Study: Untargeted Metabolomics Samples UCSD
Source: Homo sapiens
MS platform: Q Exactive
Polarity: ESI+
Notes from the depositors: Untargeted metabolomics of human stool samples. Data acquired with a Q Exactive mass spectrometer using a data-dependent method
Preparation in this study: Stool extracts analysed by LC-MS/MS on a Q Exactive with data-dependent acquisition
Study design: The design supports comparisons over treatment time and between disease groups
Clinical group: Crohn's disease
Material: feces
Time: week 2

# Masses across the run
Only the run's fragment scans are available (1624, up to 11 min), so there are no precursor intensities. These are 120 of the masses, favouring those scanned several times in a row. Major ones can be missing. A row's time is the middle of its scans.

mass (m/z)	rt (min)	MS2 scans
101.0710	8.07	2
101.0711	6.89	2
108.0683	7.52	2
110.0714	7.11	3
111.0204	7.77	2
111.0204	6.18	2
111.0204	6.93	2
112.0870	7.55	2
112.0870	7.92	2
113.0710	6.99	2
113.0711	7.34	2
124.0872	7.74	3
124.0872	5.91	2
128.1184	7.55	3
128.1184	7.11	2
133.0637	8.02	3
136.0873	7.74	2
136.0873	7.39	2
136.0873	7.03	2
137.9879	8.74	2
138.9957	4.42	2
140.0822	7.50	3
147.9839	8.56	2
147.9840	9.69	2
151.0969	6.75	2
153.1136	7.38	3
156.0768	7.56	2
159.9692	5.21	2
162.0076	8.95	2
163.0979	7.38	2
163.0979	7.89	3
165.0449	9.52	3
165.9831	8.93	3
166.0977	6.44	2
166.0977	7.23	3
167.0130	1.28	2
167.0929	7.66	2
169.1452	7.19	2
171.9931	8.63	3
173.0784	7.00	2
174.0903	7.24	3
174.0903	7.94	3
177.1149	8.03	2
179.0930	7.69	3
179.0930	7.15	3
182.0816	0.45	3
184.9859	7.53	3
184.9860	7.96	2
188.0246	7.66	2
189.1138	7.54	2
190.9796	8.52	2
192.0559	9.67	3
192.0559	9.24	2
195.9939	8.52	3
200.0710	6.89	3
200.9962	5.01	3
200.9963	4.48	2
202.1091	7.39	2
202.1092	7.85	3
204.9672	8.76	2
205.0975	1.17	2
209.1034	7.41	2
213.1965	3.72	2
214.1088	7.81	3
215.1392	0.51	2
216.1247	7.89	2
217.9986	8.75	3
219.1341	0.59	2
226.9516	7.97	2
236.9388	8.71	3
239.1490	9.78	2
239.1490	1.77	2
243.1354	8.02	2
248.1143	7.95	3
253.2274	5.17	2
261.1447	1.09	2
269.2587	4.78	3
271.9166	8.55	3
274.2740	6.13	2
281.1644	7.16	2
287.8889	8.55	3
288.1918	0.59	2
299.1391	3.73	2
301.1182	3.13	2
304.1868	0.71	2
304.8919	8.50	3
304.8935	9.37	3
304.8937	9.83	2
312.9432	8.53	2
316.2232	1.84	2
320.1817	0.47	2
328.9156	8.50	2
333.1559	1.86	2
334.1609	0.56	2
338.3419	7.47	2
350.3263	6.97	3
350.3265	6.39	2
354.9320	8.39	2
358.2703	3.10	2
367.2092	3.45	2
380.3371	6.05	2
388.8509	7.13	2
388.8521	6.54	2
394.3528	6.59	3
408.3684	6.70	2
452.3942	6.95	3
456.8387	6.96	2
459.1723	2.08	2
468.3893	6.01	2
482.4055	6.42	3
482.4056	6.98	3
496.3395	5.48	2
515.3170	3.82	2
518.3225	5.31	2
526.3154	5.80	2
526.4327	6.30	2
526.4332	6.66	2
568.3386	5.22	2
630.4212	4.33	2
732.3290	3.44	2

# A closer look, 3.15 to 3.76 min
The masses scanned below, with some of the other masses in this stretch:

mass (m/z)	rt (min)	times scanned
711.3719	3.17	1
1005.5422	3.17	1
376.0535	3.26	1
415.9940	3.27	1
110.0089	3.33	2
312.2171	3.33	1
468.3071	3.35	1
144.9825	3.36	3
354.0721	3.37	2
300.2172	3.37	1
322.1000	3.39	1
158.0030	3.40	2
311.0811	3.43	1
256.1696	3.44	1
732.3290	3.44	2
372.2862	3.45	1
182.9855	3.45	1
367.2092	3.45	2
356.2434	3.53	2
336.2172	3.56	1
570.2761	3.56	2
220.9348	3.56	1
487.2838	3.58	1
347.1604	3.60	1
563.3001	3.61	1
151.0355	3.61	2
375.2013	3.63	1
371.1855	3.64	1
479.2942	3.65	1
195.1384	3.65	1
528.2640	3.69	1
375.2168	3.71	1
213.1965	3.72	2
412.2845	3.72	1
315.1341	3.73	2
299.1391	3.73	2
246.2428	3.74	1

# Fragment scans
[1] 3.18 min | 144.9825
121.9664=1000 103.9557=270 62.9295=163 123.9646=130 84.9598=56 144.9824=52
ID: Reads as inorganic or metal-containing ion.

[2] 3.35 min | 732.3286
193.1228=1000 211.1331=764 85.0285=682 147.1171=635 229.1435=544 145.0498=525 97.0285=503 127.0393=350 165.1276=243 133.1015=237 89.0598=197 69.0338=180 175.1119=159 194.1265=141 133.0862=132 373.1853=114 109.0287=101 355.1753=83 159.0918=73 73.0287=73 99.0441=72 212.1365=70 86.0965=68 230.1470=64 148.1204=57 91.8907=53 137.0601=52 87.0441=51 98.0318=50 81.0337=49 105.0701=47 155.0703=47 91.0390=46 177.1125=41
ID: Likely formula C30H50O19 ([M+NH4]+, ion C30H54NO19+).
Peak assignments:
69.0338: C4H5O+
73.0287: C3H5O2+
81.0337: C5H5O+
85.0285: C4H5O2+
87.0441: C4H7O2+
89.0598: C4H9O2+
91.0390: C3H7O3+
97.0285: C5H5O2+
99.0441: C5H7O2+
105.0701: C8H9+
109.0287: C6H5O2+
127.0393: C6H7O3+
133.0862: C6H13O3+
133.1015: C10H13+
137.0601: C8H9O2+
145.0498: C6H9O4+
147.1171: C11H15+
155.0703: C8H11O3+
165.1276: C11H17O+
175.1119: C12H15O+
177.1125: C8H17O4+
193.1228: C12H17O2+
211.1331: C12H19O3+
229.1435: C12H21O4+
355.1753: C18H27O7+
373.1853: C18H29O8+

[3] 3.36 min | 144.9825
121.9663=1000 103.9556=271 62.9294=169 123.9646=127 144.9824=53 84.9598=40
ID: Reads as inorganic or metal-containing ion.

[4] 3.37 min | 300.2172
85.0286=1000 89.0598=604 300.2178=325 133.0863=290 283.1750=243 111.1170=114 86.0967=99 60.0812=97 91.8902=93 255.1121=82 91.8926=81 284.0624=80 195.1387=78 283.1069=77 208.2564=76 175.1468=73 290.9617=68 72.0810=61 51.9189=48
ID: Composition C16H30NO4+; not identified further.
Peak assignments:
60.0812: C3H10N+
72.0810: C4H10N+
85.0286: C4H5O2+
86.0967: C5H12N+
111.1170: C8H15+
195.1387: C12H19O2+
300.2178: precursor

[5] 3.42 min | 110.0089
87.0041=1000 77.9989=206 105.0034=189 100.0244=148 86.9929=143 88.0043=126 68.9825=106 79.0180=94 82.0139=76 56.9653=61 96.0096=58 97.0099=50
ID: Likely magnesium adduct ion: MgC3H4NO2+.

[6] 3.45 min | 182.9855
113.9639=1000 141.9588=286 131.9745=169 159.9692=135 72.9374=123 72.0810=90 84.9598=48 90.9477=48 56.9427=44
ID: Reads as inorganic or metal-containing ion.

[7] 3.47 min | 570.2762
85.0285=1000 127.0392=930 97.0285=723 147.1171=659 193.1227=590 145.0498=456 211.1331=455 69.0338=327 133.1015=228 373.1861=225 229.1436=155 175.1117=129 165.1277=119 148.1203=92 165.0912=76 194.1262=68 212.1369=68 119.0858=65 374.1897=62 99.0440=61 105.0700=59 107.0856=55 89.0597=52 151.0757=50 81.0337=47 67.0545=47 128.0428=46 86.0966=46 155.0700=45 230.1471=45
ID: Likely formula C24H40O14 ([M+NH4]+, ion C24H44NO14+).
Peak assignments:
67.0545: C5H7+
69.0338: C4H5O+
81.0337: C5H5O+
85.0285: C4H5O2+
89.0597: C4H9O2+
97.0285: C5H5O2+
99.0440: C5H7O2+
105.0700: C8H9+
107.0856: C8H11+
119.0858: C9H11+
127.0392: C6H7O3+
133.1015: C10H13+
145.0498: C6H9O4+
147.1171: C11H15+
151.0757: C9H11O2+
155.0700: C8H11O3+
165.0912: C10H13O2+
165.1277: C11H17O+
175.1117: C12H15O+
193.1227: C12H17O2+
211.1331: C12H19O3+
229.1436: C12H21O4+
373.1861: C18H29O8+

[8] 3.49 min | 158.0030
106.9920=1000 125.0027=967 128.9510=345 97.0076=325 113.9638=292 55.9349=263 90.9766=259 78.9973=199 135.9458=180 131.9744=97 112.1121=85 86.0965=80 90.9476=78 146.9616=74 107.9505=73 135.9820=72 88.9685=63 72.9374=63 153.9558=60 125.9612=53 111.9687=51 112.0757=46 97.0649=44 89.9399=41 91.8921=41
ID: Not annotated.

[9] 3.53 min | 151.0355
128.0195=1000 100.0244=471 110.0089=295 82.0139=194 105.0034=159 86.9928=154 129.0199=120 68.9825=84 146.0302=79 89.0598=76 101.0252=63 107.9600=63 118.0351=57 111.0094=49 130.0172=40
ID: Likely magnesium adduct ion: MgC5H7N2O2+.

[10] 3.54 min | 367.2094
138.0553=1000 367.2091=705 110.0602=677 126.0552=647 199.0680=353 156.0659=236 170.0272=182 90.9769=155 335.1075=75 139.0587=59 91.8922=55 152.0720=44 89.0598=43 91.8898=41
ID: Best ion formula, uncertain: C18H32NaO6+. This scan alone may not settle the call. Much of the strong signal is not assigned to this ion.

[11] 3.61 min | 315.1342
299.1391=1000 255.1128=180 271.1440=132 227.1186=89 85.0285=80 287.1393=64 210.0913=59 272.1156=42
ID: Composition C17H19N2O4+; not identified further. This scan alone may not settle the call.

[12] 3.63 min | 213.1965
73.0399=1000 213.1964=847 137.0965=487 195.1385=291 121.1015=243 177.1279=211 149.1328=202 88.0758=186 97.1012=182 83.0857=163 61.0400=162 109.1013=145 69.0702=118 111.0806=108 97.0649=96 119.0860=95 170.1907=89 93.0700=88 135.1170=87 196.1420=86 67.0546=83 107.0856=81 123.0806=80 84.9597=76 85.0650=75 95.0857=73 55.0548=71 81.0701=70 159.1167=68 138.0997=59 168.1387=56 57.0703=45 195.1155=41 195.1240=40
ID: Likely formula C12H24N2O ([M+H]+, ion C12H25N2O+).
Peak assignments:
55.0548: C4H7+
57.0703: C4H9+
67.0546: C5H7+
69.0702: C5H9+
73.0399: C2H5N2O+
81.0701: C6H9+
83.0857: C6H11+
85.0650: C5H9O+
88.0758: C4H10NO+
93.0700: C7H9+
95.0857: C7H11+
97.0649: C6H9O+
97.1012: C7H13+
107.0856: C8H11+
109.1013: C8H13+
111.0806: C7H11O+
121.1015: C9H13+
135.1170: C10H15+
149.1328: C11H17+
168.1387: C10H18NO+ (loss of C2H7N)
170.1907: C11H24N+ (loss of HNCO)
213.1964: precursor

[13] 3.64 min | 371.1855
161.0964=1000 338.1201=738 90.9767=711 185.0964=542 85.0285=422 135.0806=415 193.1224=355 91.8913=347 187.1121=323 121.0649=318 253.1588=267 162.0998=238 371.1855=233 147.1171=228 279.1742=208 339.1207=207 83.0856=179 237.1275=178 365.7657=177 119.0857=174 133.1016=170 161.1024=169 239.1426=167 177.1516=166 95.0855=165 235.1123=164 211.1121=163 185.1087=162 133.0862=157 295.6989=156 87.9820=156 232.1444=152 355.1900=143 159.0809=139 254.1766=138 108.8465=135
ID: Composition C22H27O5+; not identified further.
Peak assignments:
83.0856: C6H11+
85.0285: C4H5O2+
95.0855: C7H11+
119.0857: C9H11+
121.0649: C8H9O+
133.1016: C10H13+
135.0806: C9H11O+
147.1171: C11H15+
159.0809: C11H11O+
161.0964: C11H13O+
185.0964: C13H13O+
187.1121: C13H15O+
193.1224: C12H17O2+
211.1121: C15H15O+
235.1123: C17H15O+
237.1275: C17H17O+
239.1426: C17H19O+
253.1588: C18H21O+
279.1742: C20H23O+ (loss of C2H4O4)
371.1855: precursor

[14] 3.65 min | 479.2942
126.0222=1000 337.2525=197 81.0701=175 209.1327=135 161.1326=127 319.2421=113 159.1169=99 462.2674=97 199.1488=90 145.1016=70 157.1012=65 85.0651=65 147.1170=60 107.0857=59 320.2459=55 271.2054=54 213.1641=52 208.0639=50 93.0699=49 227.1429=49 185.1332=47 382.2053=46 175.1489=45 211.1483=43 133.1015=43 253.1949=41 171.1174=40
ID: Level 4: C26H43N2O4S+.
Peak assignments:
81.0701: C6H9+
85.0651: C5H9O+
93.0699: C7H9+
107.0857: C8H11+
126.0222: C2H8NO3S+
133.1015: C10H13+
145.1016: C11H13+
147.1170: C11H15+
157.1012: C12H13+
159.1169: C12H15+
161.1326: C12H17+
171.1174: C13H15+
175.1489: C13H19+
185.1332: C14H17+
199.1488: C15H19+
208.0639: C7H14NO4S+
211.1483: C16H19+
213.1641: C16H21+
227.1429: C16H19O+
253.1949: C19H25+
271.2054: C19H27O+
382.2053: C20H32NO4S+ (loss of C6H11N)
462.2674: C26H40NO4S+ (loss of NH3)

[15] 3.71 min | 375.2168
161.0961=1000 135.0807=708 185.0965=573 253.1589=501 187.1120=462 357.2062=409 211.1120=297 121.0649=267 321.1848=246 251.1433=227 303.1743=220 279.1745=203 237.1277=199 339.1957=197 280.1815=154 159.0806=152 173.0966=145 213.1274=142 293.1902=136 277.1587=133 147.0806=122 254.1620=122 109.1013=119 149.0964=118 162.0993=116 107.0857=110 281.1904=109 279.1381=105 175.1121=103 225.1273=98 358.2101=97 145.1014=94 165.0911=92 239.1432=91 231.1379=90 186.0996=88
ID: Level 2: methylprednisolone | C22H30O5 | [M+H]+ | CC1CC2C(C(O)CC3(C)C2CCC3(O)C(=O)CO)C2(C)C=CC(=O)C=C12 The spectrum does not separate it from CC1=C2CC(=O)C=CC2(C)C2C(O)CC3(C)C(CCC3(O)C(=O)CO)C2C1.
Peak assignments:
107.0857: C8H11+
109.1013: C8H13+
121.0649: C8H9O+
135.0807: C9H11O+
145.1014: C11H13+
147.0806: C10H11O+
149.0964: C10H13O+
159.0806: C11H11O+
161.0961: C11H13O+
165.0911: C10H13O2+
173.0966: C12H13O+
175.1121: C12H15O+
185.0965: C13H13O+
187.1120: C13H15O+
211.1120: C15H15O+
213.1274: C15H17O+
225.1273: C16H17O+
231.1379: C15H19O2+
239.1432: C17H19O+
253.1589: C18H21O+
277.1587: C20H21O+
279.1745: C20H23O+
280.1815: C20H24O+•
281.1904: C20H25O+ (loss of C2H6O4)
293.1902: C21H25O+
303.1743: C22H23O+
321.1848: C22H25O2+ (loss of 3 H2O)
339.1957: C22H27O3+ (loss of 2 H2O)
357.2062: C22H29O4+ (loss of H2O)

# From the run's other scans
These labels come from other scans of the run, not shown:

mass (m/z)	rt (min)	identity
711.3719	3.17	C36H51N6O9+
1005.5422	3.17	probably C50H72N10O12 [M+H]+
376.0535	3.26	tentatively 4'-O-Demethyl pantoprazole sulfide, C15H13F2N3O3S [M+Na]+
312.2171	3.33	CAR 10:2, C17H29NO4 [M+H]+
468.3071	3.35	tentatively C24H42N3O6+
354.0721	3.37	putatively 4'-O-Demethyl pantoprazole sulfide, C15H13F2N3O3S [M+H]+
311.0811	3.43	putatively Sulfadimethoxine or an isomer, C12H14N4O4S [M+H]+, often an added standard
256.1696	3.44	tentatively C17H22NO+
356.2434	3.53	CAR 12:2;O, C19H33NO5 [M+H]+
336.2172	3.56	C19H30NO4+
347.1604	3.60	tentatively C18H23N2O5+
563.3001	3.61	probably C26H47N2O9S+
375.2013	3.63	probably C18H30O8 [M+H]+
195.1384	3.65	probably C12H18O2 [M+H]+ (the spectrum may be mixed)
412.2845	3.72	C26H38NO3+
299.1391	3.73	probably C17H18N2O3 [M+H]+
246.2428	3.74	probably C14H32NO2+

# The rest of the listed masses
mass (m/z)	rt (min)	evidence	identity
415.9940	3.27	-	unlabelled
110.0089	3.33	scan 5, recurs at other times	probably a magnesium adduct ion (perhaps background, or a peak's tail)
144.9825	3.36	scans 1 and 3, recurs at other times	probably an inorganic or metal-containing ion (perhaps background, or a peak's tail)
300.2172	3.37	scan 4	C16H30NO4+
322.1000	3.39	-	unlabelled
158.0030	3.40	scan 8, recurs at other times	unlabelled (perhaps background, or a peak's tail)
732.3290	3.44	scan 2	probably C30H50O19 [M+NH4]+
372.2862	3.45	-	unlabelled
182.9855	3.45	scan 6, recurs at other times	probably an inorganic or metal-containing ion (perhaps background, or a peak's tail)
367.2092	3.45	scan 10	tentatively C18H32NaO6+ (the spectrum may be mixed)
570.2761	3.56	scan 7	probably C24H40O14 [M+NH4]+
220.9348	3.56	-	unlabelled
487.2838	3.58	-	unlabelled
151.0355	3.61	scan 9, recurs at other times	probably a magnesium adduct ion (perhaps background, or a peak's tail)
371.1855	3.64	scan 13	C22H27O5+
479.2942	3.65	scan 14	C26H43N2O4S+
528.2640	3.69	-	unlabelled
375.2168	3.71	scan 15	putatively methylprednisolone or an isomer, C22H30O5 [M+H]+
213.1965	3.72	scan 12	probably C12H24N2O [M+H]+
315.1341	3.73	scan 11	probably C17H19N2O4+